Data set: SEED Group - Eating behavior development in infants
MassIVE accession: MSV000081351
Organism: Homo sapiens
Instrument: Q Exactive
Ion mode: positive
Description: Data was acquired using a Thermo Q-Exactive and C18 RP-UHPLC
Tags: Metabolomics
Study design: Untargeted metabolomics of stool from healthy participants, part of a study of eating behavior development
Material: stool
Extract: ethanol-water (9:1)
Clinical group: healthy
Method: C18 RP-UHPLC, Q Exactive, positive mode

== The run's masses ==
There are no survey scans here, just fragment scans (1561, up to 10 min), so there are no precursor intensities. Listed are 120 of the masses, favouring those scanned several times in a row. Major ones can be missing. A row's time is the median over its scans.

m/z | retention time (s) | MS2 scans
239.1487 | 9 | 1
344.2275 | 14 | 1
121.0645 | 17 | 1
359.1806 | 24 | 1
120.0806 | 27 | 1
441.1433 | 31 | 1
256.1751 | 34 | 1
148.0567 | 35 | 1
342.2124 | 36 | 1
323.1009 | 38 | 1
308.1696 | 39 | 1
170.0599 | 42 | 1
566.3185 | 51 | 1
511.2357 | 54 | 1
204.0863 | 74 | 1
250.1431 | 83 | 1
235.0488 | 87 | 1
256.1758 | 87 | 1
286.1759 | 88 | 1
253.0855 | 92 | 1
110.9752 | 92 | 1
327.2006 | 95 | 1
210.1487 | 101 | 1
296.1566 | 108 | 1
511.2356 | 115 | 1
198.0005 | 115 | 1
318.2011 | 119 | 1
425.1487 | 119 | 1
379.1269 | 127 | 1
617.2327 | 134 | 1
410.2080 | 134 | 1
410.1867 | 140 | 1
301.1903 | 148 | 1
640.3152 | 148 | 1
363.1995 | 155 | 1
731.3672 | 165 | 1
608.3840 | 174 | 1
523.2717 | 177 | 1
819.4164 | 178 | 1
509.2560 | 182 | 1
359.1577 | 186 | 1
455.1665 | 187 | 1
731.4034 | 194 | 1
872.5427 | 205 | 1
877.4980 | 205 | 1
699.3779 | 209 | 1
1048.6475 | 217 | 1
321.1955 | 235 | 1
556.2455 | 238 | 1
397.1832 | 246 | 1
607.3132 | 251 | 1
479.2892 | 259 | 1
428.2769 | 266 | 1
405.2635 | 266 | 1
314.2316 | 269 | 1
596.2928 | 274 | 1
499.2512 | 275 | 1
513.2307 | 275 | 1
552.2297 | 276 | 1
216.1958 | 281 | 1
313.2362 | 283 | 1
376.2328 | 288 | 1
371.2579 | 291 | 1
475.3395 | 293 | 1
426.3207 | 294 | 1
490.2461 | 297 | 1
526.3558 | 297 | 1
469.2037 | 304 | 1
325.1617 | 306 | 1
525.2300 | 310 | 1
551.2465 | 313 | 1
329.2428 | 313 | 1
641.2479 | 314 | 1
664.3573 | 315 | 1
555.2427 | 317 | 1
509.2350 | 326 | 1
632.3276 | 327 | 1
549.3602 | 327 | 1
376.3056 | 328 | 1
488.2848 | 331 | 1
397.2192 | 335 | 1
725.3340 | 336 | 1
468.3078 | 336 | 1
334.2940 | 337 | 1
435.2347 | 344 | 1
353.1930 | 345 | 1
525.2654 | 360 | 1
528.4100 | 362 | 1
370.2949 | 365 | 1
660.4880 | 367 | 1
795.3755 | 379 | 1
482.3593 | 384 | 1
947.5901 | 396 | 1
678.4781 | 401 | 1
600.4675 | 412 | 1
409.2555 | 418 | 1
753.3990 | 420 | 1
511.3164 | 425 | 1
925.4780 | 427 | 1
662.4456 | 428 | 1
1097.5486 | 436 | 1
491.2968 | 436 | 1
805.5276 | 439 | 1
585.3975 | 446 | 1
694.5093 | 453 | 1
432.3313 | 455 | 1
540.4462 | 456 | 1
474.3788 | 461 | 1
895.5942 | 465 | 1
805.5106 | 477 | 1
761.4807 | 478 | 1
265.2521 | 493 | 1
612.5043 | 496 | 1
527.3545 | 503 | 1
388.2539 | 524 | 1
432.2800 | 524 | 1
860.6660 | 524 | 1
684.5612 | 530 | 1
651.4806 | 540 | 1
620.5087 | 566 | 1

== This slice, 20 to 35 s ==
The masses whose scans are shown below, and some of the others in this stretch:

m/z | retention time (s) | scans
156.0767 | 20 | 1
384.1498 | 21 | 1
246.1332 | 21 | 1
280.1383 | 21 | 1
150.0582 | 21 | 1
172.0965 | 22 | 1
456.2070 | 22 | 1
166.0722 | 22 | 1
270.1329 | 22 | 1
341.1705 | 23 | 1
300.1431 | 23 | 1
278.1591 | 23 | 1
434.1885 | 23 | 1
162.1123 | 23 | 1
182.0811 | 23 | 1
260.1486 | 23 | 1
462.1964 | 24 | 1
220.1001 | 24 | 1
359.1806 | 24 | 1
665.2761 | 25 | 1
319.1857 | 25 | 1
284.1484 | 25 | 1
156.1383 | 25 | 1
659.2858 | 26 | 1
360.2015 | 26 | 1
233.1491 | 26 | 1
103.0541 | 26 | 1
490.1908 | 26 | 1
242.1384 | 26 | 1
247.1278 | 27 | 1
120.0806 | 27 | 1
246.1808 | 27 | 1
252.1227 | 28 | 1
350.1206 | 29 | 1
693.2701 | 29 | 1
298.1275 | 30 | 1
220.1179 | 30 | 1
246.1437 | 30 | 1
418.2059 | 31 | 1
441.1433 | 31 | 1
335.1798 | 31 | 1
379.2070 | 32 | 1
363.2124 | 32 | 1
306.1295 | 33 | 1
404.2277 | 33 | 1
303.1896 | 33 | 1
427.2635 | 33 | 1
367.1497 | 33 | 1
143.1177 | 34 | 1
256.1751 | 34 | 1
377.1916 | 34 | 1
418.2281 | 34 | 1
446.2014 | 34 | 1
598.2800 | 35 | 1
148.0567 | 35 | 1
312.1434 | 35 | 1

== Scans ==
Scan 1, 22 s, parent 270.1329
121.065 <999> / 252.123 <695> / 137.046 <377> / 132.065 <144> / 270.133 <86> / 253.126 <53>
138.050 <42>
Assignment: Ion C13H20NO5+, likely [M+H]+ of C13H19NO5; structure open. Estimated probability 0.94.

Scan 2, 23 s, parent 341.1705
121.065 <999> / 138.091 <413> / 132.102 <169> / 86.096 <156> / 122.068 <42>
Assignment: Best ion formula, uncertain: C16H25N2O6+. This ion alone may not settle the call. Estimated probability 0.82.

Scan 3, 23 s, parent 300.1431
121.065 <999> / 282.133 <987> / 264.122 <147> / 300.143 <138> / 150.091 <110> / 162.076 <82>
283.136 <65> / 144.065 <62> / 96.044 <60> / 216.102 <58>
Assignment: Assigned ions: 282.133 C14H20NO5+, 264.122 C14H18NO4+, 121.065 C8H9O+. Ion C14H22NO6+, likely [M+H]+ of C14H21NO6; structure open. Estimated probability 0.99.
Possible structures for C14H21NO6 [M+H]+ (probability): Oc1ccc(CCNCC2(O)OCC(O)C(O)C2O)cc1 (in silico) 6% | OCC1OC(O)(CNCCc2ccc(O)cc2)C(O)C1O (in silico) 5% | none of these 89%

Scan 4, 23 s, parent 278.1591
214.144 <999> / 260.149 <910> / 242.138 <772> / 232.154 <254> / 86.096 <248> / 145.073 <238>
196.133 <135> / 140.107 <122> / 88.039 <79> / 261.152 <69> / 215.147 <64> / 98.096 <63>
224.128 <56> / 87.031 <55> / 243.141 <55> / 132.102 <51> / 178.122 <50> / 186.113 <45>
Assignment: Peaks explained: 260.149 C12H22NO5+, 242.138 C12H20NO4+, 214.144 C11H20NO3+. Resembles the [M+H]+ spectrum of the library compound (CC(C)CC(NC(C=O)C(O)C(O)C(O)CO)C(=O)O, m/z 294.1547); the precursor differs by -O. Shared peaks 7, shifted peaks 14. Ion C12H24NO6+, neutral C12H23NO6. The scaffold is a hypothesis.

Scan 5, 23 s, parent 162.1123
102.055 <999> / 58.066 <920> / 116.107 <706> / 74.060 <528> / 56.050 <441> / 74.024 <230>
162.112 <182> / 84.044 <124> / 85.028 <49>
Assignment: The ion is C7H16NO3+. Estimated probability 1.00. Likely class: Carboxylic acids and derivatives.

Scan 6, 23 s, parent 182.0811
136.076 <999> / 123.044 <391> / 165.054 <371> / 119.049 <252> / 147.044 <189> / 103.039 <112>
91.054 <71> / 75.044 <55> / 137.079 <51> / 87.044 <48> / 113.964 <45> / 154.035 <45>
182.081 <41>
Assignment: [M+H]+ of C9H11NO3. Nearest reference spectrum Tyrosine, NC(Cc1ccc(O)cc1)C(=O)O; the fit is partial, so an isomer is as likely.

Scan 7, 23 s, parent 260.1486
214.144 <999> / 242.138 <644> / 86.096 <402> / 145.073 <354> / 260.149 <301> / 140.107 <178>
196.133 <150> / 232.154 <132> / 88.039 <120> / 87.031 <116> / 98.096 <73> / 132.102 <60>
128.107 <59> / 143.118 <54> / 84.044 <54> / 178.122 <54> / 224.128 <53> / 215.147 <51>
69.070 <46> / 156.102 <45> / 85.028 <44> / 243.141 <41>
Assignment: Comes out with scan 4, and together they fit one molecule, C12H23NO6, as [M+H]+ there and [M+H-H2O]+ here. That would make the ion C12H22NO5+.

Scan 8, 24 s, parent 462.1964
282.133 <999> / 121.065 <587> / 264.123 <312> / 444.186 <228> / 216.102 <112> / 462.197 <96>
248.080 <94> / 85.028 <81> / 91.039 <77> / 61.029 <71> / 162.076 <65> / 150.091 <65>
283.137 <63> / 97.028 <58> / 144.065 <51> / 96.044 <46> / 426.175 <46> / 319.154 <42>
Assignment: Fragments: 444.186 C20H30NO10+, 282.133 C14H20NO5+, 264.123 C14H18NO4+, 216.102 C13H14NO2+, 121.065 C8H9O+, 85.028 C4H5O2+. The ion is C20H32NO11+. Estimated probability 1.00.

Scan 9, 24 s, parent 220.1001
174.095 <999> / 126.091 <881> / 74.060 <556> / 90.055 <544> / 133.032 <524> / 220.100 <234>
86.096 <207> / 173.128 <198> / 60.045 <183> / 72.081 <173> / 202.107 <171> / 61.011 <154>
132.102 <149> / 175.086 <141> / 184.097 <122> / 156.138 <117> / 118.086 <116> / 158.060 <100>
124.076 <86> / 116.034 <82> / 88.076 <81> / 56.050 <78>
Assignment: Ion C9H18NO3S+, likely [M+H]+ of C9H17NO3S; structure open. Estimated probability 0.99.
Possible structures for C9H17NO3S [M+H]+ (probability): CSCCC(NC(C)C(C)=O)C(=O)O (in silico) 10% | 2-(2-methylpropanoylamino)-4-methylsulfanylbutanoic acid, CSCCC(NC(=O)C(C)C)C(=O)O (in silico) 3% | none of these 87%

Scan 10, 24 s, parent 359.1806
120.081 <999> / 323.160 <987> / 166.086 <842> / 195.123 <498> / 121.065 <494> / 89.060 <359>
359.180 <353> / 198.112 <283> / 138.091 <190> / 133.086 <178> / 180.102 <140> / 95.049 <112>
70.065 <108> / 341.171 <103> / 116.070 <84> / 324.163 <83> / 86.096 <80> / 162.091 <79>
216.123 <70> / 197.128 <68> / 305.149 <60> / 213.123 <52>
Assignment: Fragment formulas: 323.160 C16H23N2O5+, 120.081 C8H10N+. Ion C16H27N2O7+, likely [M+H]+ of C16H26N2O7; structure open. Estimated probability 0.96.

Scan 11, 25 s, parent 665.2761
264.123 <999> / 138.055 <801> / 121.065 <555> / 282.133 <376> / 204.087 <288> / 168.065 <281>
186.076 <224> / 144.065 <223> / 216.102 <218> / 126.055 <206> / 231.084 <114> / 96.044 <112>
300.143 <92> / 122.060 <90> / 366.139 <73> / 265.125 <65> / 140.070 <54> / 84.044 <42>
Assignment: Formula candidates: C28H45N2O16+ 0.52. Top candidate: [M+NH4]+ of C28H41NO16. Fragments with one fitting formula: 168.065 C8H10NO3+, 144.065 C6H10NO3+, 138.055 C7H8NO2+, 126.055 C6H8NO2+, 121.065 C8H9O+.

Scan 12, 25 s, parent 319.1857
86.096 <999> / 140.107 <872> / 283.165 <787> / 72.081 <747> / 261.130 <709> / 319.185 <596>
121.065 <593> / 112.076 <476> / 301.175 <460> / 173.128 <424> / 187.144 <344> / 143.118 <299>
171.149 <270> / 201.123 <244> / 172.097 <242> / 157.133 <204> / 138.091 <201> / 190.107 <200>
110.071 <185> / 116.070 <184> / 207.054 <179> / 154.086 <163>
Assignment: Best ion formula, uncertain: C14H27N2O6+. Estimated probability 0.79.

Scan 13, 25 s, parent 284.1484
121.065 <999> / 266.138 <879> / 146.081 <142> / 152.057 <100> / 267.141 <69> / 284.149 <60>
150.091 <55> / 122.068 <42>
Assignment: Ion C14H22NO5+, likely [M+H]+ of C14H21NO5; structure open. Estimated probability 0.90.

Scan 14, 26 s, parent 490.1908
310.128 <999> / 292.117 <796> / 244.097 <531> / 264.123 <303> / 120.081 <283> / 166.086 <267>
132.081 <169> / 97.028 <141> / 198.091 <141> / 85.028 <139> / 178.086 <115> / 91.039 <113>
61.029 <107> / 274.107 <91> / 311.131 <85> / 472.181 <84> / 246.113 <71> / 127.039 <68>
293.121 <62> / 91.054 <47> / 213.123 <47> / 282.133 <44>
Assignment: Ion C21H32NO12+, likely [M+H]+ of C21H31NO12; structure open. Estimated probability 0.97.
Possible structures for C21H31NO12 [M+H]+ (probability): O=C(O)C(Cc1ccccc1)NCC1(O)OCC(O)C(OC2OC(CO)C(O)C(O)C2O)C1O 24% | O=C(O)C(Cc1ccccc1)NCC1(O)OC(CO)C(OC2OC(CO)C(O)C(O)C2O)C1O (in silico) 6% | none of these 70%

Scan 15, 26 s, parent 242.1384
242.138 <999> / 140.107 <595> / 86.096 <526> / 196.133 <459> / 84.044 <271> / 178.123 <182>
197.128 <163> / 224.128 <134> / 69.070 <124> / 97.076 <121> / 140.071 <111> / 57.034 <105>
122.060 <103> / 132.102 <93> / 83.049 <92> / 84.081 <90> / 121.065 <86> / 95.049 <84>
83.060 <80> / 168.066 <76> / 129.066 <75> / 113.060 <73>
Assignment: Elutes with scan 4, and together they fit one molecule, C12H23NO6, as [M+H]+ there and [M+H-2H2O]+ here. So this ion is probably C12H20NO4+.

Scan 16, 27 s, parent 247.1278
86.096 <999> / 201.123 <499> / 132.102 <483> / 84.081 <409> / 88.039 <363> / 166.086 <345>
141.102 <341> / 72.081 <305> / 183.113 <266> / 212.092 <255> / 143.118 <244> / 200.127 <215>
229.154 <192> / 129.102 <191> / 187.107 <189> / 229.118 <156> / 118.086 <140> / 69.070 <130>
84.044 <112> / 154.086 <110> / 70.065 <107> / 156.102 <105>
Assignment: [M+H]+ of C10H18N2O5. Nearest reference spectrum aspartylleucine, CC(C)CC(NC(=O)C(N)CC(=O)O)C(=O)O; the fit is partial, so an isomer is as likely.

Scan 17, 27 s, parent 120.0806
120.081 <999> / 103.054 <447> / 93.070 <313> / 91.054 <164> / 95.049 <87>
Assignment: Peaks explained: 103.054 C8H7+, 93.070 C7H9+, 91.054 C7H7+. The ion is C8H10N+. Estimated probability 1.00.

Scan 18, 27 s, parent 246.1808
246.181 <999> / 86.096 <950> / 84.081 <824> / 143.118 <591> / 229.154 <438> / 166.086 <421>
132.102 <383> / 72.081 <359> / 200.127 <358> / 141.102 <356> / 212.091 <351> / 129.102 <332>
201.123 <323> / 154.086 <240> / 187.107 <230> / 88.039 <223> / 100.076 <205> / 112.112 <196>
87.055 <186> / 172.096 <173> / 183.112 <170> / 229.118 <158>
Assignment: The ion is C11H24N3O3+. Estimated probability 1.00.

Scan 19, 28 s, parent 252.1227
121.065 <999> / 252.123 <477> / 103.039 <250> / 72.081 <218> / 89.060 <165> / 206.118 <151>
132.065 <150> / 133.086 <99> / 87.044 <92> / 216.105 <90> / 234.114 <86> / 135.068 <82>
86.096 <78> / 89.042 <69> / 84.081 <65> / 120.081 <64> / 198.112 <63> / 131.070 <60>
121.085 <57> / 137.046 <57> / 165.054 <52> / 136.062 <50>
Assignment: Assigned product ions: 121.065 C8H9O+, 103.039 C4H7O3+, 89.060 C4H9O2+, 72.081 C4H10N+. Ion C13H18NO4+, likely [M+H]+ of C13H17NO4; structure open. Estimated probability 0.96.

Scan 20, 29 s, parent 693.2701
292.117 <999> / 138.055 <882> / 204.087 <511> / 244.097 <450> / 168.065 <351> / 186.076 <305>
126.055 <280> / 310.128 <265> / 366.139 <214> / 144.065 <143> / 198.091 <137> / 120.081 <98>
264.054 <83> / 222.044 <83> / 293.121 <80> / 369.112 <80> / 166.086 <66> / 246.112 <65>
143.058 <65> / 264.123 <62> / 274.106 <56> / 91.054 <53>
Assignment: Best ion formula, uncertain: C29H45N2O17+. Estimated probability 0.86.

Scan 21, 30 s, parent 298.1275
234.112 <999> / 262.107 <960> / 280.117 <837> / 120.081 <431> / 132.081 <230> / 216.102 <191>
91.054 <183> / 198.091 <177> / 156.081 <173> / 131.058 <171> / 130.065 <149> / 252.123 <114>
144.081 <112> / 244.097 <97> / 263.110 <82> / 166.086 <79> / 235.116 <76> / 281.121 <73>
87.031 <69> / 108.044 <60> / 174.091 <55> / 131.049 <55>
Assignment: Fragments: 280.117 C14H18NO5+, 262.107 C14H16NO4+, 234.112 C13H16NO3+, 120.081 C8H10N+. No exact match. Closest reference: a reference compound, O=CC(NC(Cc1ccccc1)C(=O)O)C(O)C(O)C(O)CO ([M+H]+ 328.1391), shifted by -30.0106 (-CH2O). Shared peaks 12, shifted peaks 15. Ion C14H20NO6+, neutral C14H19NO6. Treat the relationship as a lead only.

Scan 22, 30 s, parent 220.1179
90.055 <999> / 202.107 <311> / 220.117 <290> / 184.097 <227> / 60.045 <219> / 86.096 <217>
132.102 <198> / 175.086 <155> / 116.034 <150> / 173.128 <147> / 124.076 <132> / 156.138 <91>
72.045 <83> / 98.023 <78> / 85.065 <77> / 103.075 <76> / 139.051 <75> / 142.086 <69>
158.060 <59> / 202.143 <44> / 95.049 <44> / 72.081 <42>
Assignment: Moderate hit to pantothenic acid, CC(C)(CO)C(O)C(=O)NCCC(=O)O; C9H17NO5 as [M+H]+. The formula is firmer than the structure.

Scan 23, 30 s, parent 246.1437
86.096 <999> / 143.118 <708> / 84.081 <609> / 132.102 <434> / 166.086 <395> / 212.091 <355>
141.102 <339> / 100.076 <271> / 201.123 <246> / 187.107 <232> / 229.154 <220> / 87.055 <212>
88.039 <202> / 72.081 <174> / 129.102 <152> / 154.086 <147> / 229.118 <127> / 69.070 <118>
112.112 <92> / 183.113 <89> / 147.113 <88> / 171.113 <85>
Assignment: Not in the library, but it fragments like aspartylleucine (CC(C)CC(NC(=O)C(N)CC(=O)O)C(=O)O) offset by -0.9840 = +HN -O. 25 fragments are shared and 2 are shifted. Likely C10H19N3O4, observed as [M+H]+. The scaffold is a hypothesis.

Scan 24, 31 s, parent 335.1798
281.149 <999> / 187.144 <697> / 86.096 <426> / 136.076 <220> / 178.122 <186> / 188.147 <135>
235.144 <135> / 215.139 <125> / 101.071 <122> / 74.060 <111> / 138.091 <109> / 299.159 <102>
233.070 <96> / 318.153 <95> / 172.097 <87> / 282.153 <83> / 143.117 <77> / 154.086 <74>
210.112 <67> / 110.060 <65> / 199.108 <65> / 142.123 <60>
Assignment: Ion C14H27N2O7+, likely [M+H]+ of C14H26N2O7; structure open. This scan alone may not settle the call. Estimated probability 0.71.

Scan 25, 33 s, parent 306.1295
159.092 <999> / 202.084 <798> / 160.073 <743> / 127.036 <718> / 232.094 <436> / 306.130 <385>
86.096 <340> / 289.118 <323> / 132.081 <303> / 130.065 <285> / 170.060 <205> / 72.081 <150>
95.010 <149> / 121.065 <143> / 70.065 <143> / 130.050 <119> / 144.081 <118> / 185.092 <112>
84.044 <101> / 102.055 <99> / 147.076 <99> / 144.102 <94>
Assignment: Formula candidates: C11H20N3O7+ 0.14. Fragments with one fitting formula: 132.081 C9H10N+, 130.065 C9H8N+, 121.065 C8H9O+, 86.096 C5H12N+, 72.081 C4H10N+. Commonly read as 130.065 (indole methylene), 86.096 (leucine or isoleucine immonium), though other structures fit.

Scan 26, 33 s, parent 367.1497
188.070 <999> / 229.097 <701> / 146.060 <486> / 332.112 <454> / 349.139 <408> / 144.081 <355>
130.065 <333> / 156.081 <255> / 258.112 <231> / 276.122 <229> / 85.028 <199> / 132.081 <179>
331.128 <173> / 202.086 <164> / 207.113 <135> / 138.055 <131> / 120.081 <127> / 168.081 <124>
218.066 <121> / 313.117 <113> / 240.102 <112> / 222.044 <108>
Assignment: Fragment formulas: 229.097 C13H13N2O2+, 188.070 C11H10NO2+, 146.060 C9H8NO+. Level 3: C17H22N2O7 | [M+H]+ | 1-beta-D-Glucopyranosyl-L-tryptophan or isomer | NC(Cc1cn(C2OC(CO)C(O)C(O)C2O)c2ccccc12)C(=O)O

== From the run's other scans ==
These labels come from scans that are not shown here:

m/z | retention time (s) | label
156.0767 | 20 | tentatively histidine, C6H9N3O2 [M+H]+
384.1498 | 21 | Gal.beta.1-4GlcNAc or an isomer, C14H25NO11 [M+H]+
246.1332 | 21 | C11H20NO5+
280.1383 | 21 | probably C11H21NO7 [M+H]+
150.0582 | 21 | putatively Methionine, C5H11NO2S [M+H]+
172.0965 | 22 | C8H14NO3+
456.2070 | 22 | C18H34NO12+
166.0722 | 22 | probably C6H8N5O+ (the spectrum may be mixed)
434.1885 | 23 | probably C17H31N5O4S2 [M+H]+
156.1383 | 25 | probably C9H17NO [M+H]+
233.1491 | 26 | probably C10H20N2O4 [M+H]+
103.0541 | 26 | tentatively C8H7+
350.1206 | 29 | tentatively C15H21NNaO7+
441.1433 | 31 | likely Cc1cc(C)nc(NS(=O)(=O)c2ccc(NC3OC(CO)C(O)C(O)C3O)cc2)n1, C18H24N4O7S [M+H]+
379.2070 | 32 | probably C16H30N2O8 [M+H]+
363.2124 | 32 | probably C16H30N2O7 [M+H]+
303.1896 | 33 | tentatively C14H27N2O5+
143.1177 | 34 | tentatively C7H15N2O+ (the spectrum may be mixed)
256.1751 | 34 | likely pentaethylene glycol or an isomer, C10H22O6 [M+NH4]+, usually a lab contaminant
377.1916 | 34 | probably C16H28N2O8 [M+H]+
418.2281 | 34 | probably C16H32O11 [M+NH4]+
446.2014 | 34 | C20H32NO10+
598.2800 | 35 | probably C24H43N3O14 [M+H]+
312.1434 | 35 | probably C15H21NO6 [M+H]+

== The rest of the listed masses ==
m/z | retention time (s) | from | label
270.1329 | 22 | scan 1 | probably C13H19NO5 [M+H]+
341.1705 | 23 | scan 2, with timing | probably [M+H-H2O]+ of the molecule that gives 359.1806 (C16H26N2O7)
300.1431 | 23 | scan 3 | probably C14H21NO6 [M+H]+
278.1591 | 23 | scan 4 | probably C12H23NO6 [M+H]+
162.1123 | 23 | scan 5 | C7H16NO3+
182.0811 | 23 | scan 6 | tentatively Tyrosine or an isomer, C9H11NO3 [M+H]+
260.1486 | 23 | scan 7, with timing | probably [M+H-H2O]+ of the molecule that gives 278.1591 (C12H23NO6)
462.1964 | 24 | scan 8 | C20H32NO11+
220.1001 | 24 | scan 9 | probably C9H17NO3S [M+H]+
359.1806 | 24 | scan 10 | probably C16H26N2O7 [M+H]+
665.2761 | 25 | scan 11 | unassigned
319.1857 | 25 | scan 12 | tentatively C14H27N2O6+
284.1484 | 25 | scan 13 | probably C14H21NO5 [M+H]+
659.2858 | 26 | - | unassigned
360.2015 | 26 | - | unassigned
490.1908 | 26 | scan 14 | probably C21H31NO12 [M+H]+
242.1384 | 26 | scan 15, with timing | probably [M+H-2H2O]+ of the molecule that gives 278.1591 (C12H23NO6)
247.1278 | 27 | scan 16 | tentatively aspartylleucine or an isomer, C10H18N2O5 [M+H]+
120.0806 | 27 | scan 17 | C8H10N+
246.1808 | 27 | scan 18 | C11H24N3O3+
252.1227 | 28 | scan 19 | probably C13H17NO4 [M+H]+
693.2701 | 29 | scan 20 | tentatively C29H45N2O17+
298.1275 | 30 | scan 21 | probably C14H19NO6 [M+H]+
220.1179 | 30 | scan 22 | tentatively pantothenic acid or an isomer, C9H17NO5 [M+H]+
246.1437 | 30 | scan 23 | probably C10H19N3O4 [M+H]+
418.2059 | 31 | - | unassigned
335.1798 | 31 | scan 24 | probably C14H26N2O7 [M+H]+
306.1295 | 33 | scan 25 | unassigned
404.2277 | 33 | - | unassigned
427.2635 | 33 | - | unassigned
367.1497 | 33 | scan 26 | tentatively 1-beta-D-Glucopyranosyl-L-tryptophan or an isomer, C17H22N2O7 [M+H]+
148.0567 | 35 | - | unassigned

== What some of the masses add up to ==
- At 23 s, 3 masses probably come from one molecule, C12H23NO6: 278.1591 [M+H]+, 260.1486 [M+H-H2O]+ and 242.1384 [M+H-2H2O]+.
- At 24 s, 2 masses probably come from one molecule, C16H26N2O7: 359.1806 [M+H]+ and 341.1705 [M+H-H2O]+.